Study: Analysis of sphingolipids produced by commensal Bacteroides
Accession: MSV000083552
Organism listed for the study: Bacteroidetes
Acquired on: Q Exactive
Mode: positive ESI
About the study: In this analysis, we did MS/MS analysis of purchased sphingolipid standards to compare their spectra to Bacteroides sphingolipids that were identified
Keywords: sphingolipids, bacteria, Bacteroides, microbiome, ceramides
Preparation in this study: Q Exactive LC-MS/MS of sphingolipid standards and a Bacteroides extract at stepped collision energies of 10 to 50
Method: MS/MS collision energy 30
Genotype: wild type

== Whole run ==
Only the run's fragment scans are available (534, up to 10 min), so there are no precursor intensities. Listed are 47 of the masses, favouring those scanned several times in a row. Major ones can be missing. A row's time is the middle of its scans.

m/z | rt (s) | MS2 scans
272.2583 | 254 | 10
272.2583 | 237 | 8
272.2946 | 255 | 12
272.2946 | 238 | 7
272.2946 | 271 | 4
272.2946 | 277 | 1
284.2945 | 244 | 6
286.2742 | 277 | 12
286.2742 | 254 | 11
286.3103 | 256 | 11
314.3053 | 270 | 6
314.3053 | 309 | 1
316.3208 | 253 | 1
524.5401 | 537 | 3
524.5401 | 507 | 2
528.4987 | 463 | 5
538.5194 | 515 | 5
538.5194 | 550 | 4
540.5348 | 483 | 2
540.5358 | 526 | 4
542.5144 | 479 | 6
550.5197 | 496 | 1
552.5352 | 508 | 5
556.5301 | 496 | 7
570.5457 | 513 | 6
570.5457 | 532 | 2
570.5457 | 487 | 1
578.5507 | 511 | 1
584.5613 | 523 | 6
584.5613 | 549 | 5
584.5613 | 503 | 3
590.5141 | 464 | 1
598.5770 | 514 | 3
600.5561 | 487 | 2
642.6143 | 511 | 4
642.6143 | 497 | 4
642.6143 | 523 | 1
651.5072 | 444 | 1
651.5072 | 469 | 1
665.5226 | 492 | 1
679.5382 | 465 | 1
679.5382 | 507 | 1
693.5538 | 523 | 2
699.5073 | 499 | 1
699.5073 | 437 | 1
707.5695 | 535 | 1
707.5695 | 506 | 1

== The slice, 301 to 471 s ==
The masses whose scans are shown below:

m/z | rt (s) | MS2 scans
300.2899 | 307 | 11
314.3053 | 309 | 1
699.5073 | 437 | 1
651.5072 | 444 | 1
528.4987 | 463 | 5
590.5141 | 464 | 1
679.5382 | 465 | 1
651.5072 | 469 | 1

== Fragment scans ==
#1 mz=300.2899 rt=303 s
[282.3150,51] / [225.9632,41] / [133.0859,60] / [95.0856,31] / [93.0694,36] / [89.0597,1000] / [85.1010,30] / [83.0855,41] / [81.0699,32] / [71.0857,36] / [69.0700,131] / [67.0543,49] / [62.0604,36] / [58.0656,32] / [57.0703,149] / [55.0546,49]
Composition C18H38NO2+; not identified further.
Peak assignments: 55.0546 = C4H7+; 57.0703 = C4H9+; 67.0543 = C5H7+; 69.0700 = C5H9+; 83.0855 = C6H11+

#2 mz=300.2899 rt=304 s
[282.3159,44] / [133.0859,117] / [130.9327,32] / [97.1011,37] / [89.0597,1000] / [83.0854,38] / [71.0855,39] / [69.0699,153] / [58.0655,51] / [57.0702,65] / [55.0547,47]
Composition C18H38NO2+; not identified further.
Peak assignments: 55.0547 = C4H7+; 57.0702 = C4H9+; 58.0655 = C3H8N+; 69.0699 = C5H9+

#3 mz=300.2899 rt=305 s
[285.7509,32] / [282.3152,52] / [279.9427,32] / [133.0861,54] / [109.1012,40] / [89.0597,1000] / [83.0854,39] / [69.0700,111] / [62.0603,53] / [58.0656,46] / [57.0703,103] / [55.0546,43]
Composition C18H38NO2+; not identified further.
Peak assignments: 55.0546 = C4H7+; 57.0703 = C4H9+; 58.0656 = C3H8N+; 62.0603 = C2H8NO+; 69.0700 = C5H9+

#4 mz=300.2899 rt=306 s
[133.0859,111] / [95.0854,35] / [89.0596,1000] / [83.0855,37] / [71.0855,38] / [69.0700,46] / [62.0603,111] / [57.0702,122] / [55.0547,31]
Likely formula C18H37NO2 ([M+H]+, ion C18H38NO2+).
Ranked candidates for C18H37NO2 [M+H]+: 25% Palmitoylethanolamide, CCCCCCCCCCCCCCCC(=O)NCCO; 75% something else
Peak assignments: 57.0702 = C4H9+; 62.0603 = C2H8NO+; 69.0700 = C5H9+

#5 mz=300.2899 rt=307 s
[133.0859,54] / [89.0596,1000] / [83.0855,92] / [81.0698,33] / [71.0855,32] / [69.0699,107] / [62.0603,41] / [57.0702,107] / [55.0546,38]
Composition C18H38NO2+; not identified further.
Peak assignments: 57.0702 = C4H9+; 62.0603 = C2H8NO+; 69.0699 = C5H9+; 83.0855 = C6H11+

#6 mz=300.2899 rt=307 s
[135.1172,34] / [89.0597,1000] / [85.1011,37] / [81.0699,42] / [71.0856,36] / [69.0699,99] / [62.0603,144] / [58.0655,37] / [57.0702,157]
Likely formula C18H37NO2 ([M+H]+, ion C18H38NO2+).
Ranked candidates for C18H37NO2 [M+H]+: 25% Palmitoylethanolamide, CCCCCCCCCCCCCCCC(=O)NCCO; 75% something else
Peak assignments: 57.0702 = C4H9+; 62.0603 = C2H8NO+; 69.0699 = C5H9+; 81.0699 = C6H9+

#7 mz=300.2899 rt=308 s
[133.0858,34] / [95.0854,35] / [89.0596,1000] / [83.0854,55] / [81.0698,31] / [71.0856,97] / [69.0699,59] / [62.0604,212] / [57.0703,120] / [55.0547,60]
Likely formula C18H37NO2 ([M+H]+, ion C18H38NO2+).
Ranked candidates for C18H37NO2 [M+H]+: 25% Palmitoylethanolamide, CCCCCCCCCCCCCCCC(=O)NCCO; 75% something else
Peak assignments: 55.0547 = C4H7+; 57.0703 = C4H9+; 62.0604 = C2H8NO+; 69.0699 = C5H9+; 71.0856 = C5H11+; 83.0854 = C6H11+

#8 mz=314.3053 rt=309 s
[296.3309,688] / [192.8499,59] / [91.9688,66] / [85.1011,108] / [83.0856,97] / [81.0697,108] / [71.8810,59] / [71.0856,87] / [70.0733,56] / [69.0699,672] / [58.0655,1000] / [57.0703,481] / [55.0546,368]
Composition C19H40NO2+; not identified further.
Peak assignments: 55.0546 = C4H7+; 57.0703 = C4H9+; 58.0655 = C3H8N+; 69.0699 = C5H9+; 71.0856 = C5H11+; 81.0697 = C6H9+; 83.0856 = C6H11+; 85.1011 = C6H13+

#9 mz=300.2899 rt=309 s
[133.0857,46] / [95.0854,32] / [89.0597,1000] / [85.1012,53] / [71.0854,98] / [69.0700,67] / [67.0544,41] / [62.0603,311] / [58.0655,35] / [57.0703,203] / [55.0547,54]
Likely formula C18H37NO2 ([M+H]+, ion C18H38NO2+).
Ranked candidates for C18H37NO2 [M+H]+: 25% Palmitoylethanolamide, CCCCCCCCCCCCCCCC(=O)NCCO; 75% something else
Peak assignments: 55.0547 = C4H7+; 57.0703 = C4H9+; 62.0603 = C2H8NO+; 67.0544 = C5H7+; 69.0700 = C5H9+; 71.0854 = C5H11+; 85.1012 = C6H13+

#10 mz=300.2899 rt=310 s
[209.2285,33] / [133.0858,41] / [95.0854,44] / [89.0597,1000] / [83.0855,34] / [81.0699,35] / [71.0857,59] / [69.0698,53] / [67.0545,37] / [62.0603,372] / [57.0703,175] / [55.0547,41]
Likely formula C18H37NO2 ([M+H]+, ion C18H38NO2+).
Ranked candidates for C18H37NO2 [M+H]+: 25% Palmitoylethanolamide, CCCCCCCCCCCCCCCC(=O)NCCO; 75% something else
Peak assignments: 55.0547 = C4H7+; 57.0703 = C4H9+; 62.0603 = C2H8NO+; 69.0698 = C5H9+; 71.0857 = C5H11+; 95.0854 = C7H11+

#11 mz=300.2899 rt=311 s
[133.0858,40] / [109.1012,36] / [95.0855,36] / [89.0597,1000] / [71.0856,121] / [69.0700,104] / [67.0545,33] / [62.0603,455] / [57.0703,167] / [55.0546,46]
NAE 16:0, C18H37NO2, [M+H]+; N-acylethanolamine by its class-specific fragments. Branching and the place of the chain on the backbone are not determined.
Peak assignments: 55.0546 = C4H7+; 57.0703 = C4H9+; 62.0603 = C2H8NO+; 69.0700 = C5H9+; 71.0856 = C5H11+

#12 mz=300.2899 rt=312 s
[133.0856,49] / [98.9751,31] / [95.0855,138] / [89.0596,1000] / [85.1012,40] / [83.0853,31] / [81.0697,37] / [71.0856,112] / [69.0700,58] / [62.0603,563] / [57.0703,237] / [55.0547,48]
NAE 16:0, C18H37NO2, [M+H]+; N-acylethanolamine by its class-specific fragments.
Peak assignments: 55.0547 = C4H7+; 57.0703 = C4H9+; 62.0603 = C2H8NO+; 69.0700 = C5H9+; 71.0856 = C5H11+; 85.1012 = C6H13+; 95.0855 = C7H11+

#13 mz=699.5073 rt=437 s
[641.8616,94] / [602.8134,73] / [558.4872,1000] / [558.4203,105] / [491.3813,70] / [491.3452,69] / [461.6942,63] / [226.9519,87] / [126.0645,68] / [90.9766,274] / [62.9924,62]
Probably PE-Cer 36:4;O3, C38H71N2O7P, as [M+H]+. This scan alone may not settle the call.
Peak assignments: 558.4203 = C35H59O3P+•; 558.4872 = C36H64NO3+ (C2H8NO4P lost)

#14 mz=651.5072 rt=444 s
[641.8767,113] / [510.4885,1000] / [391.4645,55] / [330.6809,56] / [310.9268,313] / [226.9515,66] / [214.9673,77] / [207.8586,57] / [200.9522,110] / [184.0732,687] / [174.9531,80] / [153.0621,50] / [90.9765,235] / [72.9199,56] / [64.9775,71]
Best ion formula, uncertain: C34H72N2O7P+.
Peak assignments: 184.0732 = C5H15NO4P+; 510.4885 = C32H64NO3+ (C2H8NO4P lost)

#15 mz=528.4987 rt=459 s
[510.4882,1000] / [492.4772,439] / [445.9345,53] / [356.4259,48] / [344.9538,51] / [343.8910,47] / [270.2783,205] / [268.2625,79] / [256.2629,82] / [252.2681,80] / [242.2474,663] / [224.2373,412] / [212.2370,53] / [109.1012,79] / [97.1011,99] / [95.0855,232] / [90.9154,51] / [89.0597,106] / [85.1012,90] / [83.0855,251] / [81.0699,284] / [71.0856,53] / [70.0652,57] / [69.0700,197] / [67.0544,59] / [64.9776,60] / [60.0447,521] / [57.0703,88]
Probably Cer 32:0;O3, C32H65NO4, as [M+H]+.
Peak assignments: 57.0703 = C4H9+; 60.0447 = C2H6NO+; 67.0544 = C5H7+; 69.0700 = C5H9+; 70.0652 = C4H8N+; 71.0856 = C5H11+; 81.0699 = C6H9+; 83.0855 = C6H11+; 85.1012 = C6H13+; 95.0855 = C7H11+; 97.1011 = C7H13+; 109.1012 = C8H13+; 212.2370 = C14H30N+; 224.2373 = C15H30N+; 242.2474 = C15H32NO+; 252.2681 = C17H34N+; 256.2629 = C16H34NO+; 268.2625 = C17H34NO+; 270.2783 = C17H36NO+; 492.4772 = C32H62NO2+ (2 H2O lost); 510.4882 = C32H64NO3+ (H2O lost)

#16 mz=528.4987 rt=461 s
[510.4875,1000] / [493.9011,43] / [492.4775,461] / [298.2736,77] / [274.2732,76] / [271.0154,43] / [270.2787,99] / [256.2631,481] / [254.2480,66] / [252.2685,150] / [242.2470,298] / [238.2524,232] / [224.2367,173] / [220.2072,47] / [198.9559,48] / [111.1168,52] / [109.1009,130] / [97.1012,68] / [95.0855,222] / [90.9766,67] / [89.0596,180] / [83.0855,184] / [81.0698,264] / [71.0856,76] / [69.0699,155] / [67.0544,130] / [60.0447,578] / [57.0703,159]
Likely formula C32H65NO4 ([M+H]+, ion C32H66NO4+).
Peak assignments: 57.0703 = C4H9+; 60.0447 = C2H6NO+; 67.0544 = C5H7+; 69.0699 = C5H9+; 71.0856 = C5H11+; 81.0698 = C6H9+; 83.0855 = C6H11+; 95.0855 = C7H11+; 97.1012 = C7H13+; 109.1009 = C8H13+; 111.1168 = C8H15+; 224.2367 = C15H30N+; 238.2524 = C16H32N+; 242.2470 = C15H32NO+; 252.2685 = C17H34N+; 254.2480 = C16H32NO+; 256.2631 = C16H34NO+; 270.2787 = C17H36NO+; 274.2732 = C16H36NO2+; 298.2736 = C18H36NO2+; 492.4775 = C32H62NO2+ (2 H2O lost); 510.4875 = C32H64NO3+ (H2O lost)

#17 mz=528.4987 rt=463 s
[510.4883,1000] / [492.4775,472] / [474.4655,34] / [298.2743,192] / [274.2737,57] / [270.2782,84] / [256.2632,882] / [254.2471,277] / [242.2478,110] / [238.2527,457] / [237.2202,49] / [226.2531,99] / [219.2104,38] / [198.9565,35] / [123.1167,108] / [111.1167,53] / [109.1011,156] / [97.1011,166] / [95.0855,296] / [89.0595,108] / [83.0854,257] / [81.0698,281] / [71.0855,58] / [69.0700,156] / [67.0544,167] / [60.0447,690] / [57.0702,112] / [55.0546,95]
Likely formula C32H65NO4 ([M+H]+, ion C32H66NO4+).
Peak assignments: 55.0546 = C4H7+; 57.0702 = C4H9+; 60.0447 = C2H6NO+; 67.0544 = C5H7+; 69.0700 = C5H9+; 71.0855 = C5H11+; 81.0698 = C6H9+; 83.0854 = C6H11+; 95.0855 = C7H11+; 97.1011 = C7H13+; 109.1011 = C8H13+; 111.1167 = C8H15+; 123.1167 = C9H15+; 226.2531 = C15H32N+; 237.2202 = C16H29O+; 238.2527 = C16H32N+; 242.2478 = C15H32NO+; 254.2471 = C16H32NO+; 256.2632 = C16H34NO+; 270.2782 = C17H36NO+; 274.2737 = C16H36NO2+; 298.2743 = C18H36NO2+; 492.4775 = C32H62NO2+ (2 H2O lost); 510.4883 = C32H64NO3+ (H2O lost)

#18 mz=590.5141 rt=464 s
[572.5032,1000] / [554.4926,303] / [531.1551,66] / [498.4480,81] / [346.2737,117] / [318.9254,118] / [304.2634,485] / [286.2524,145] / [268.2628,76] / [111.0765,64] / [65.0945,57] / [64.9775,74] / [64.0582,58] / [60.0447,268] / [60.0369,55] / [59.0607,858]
Composition C37H68NO4+; not identified further.
Peak assignments: 60.0447 = C2H6NO+; 268.2628 = C17H34NO+; 286.2524 = C20H32N+; 304.2634 = C20H34NO+; 346.2737 = C22H36NO2+; 554.4926 = C37H64NO2+ (2 H2O lost); 572.5032 = C37H66NO3+ (H2O lost)

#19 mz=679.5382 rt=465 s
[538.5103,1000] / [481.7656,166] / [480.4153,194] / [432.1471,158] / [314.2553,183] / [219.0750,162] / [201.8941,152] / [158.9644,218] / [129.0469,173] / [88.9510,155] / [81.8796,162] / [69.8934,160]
A weak lead: PE-Cer 34:0;O3, C36H75N2O7P, [M+H]+.

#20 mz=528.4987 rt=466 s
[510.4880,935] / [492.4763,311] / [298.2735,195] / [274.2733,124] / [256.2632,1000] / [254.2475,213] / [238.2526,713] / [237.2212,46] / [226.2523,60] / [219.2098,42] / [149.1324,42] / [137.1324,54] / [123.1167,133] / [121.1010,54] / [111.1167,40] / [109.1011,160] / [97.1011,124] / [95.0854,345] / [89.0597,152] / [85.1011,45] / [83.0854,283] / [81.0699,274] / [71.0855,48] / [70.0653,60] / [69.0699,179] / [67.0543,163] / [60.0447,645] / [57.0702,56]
Likely formula C32H65NO4 ([M+H]+, ion C32H66NO4+).
Peak assignments: 57.0702 = C4H9+; 60.0447 = C2H6NO+; 67.0543 = C5H7+; 69.0699 = C5H9+; 70.0653 = C4H8N+; 71.0855 = C5H11+; 81.0699 = C6H9+; 83.0854 = C6H11+; 85.1011 = C6H13+; 95.0854 = C7H11+; 97.1011 = C7H13+; 109.1011 = C8H13+; 111.1167 = C8H15+; 121.1010 = C9H13+; 123.1167 = C9H15+; 137.1324 = C10H17+; 149.1324 = C11H17+; 219.2098 = C16H27+; 226.2523 = C15H32N+; 237.2212 = C16H29O+; 238.2526 = C16H32N+; 254.2475 = C16H32NO+; 256.2632 = C16H34NO+; 274.2733 = C16H36NO2+; 298.2735 = C18H36NO2+; 492.4763 = C32H62NO2+ (2 H2O lost); 510.4880 = C32H64NO3+ (H2O lost)

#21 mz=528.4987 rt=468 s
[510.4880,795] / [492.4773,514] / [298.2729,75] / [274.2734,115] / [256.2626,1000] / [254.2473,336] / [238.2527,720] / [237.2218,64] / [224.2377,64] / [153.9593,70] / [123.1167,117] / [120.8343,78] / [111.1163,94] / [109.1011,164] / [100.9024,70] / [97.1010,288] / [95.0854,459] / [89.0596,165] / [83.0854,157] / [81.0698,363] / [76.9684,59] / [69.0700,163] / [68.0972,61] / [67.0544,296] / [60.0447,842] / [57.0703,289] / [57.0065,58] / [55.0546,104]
Likely formula C32H65NO4 ([M+H]+, ion C32H66NO4+).
Peak assignments: 55.0546 = C4H7+; 57.0703 = C4H9+; 60.0447 = C2H6NO+; 67.0544 = C5H7+; 69.0700 = C5H9+; 81.0698 = C6H9+; 83.0854 = C6H11+; 95.0854 = C7H11+; 97.1010 = C7H13+; 109.1011 = C8H13+; 111.1163 = C8H15+; 123.1167 = C9H15+; 224.2377 = C15H30N+; 237.2218 = C16H29O+; 238.2527 = C16H32N+; 254.2473 = C16H32NO+; 256.2626 = C16H34NO+; 274.2734 = C16H36NO2+; 298.2729 = C18H36NO2+; 492.4773 = C32H62NO2+ (2 H2O lost); 510.4880 = C32H64NO3+ (H2O lost)

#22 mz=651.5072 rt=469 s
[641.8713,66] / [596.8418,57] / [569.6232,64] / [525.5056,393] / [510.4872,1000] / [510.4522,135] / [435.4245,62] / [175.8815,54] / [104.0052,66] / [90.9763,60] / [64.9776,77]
Likely formula C34H71N2O7P ([M+H]+, ion C34H72N2O7P+). Class: Organic phosphoric acids and derivatives. This scan alone may not settle the call.
Peak assignments: 510.4522 = C31H60NO4+; 510.4872 = C32H64NO3+ (C2H8NO4P lost)

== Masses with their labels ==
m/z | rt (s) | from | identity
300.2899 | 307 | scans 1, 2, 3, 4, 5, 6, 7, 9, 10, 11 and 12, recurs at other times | NAE 16:0, C18H37NO2 [M+H]+ (perhaps background, or a peak's tail)
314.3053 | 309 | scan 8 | C19H40NO2+
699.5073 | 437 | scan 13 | likely PE-Cer 36:4;O3, C38H71N2O7P [M+H]+
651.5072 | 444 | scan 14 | tentatively C34H72N2O7P+
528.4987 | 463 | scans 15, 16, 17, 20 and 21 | likely Cer 32:0;O3, C32H65NO4 [M+H]+
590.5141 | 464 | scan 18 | C37H68NO4+
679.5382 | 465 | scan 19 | tentatively PE-Cer 34:0;O3, C36H75N2O7P [M+H]+
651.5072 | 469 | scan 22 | probably C34H71N2O7P [M+H]+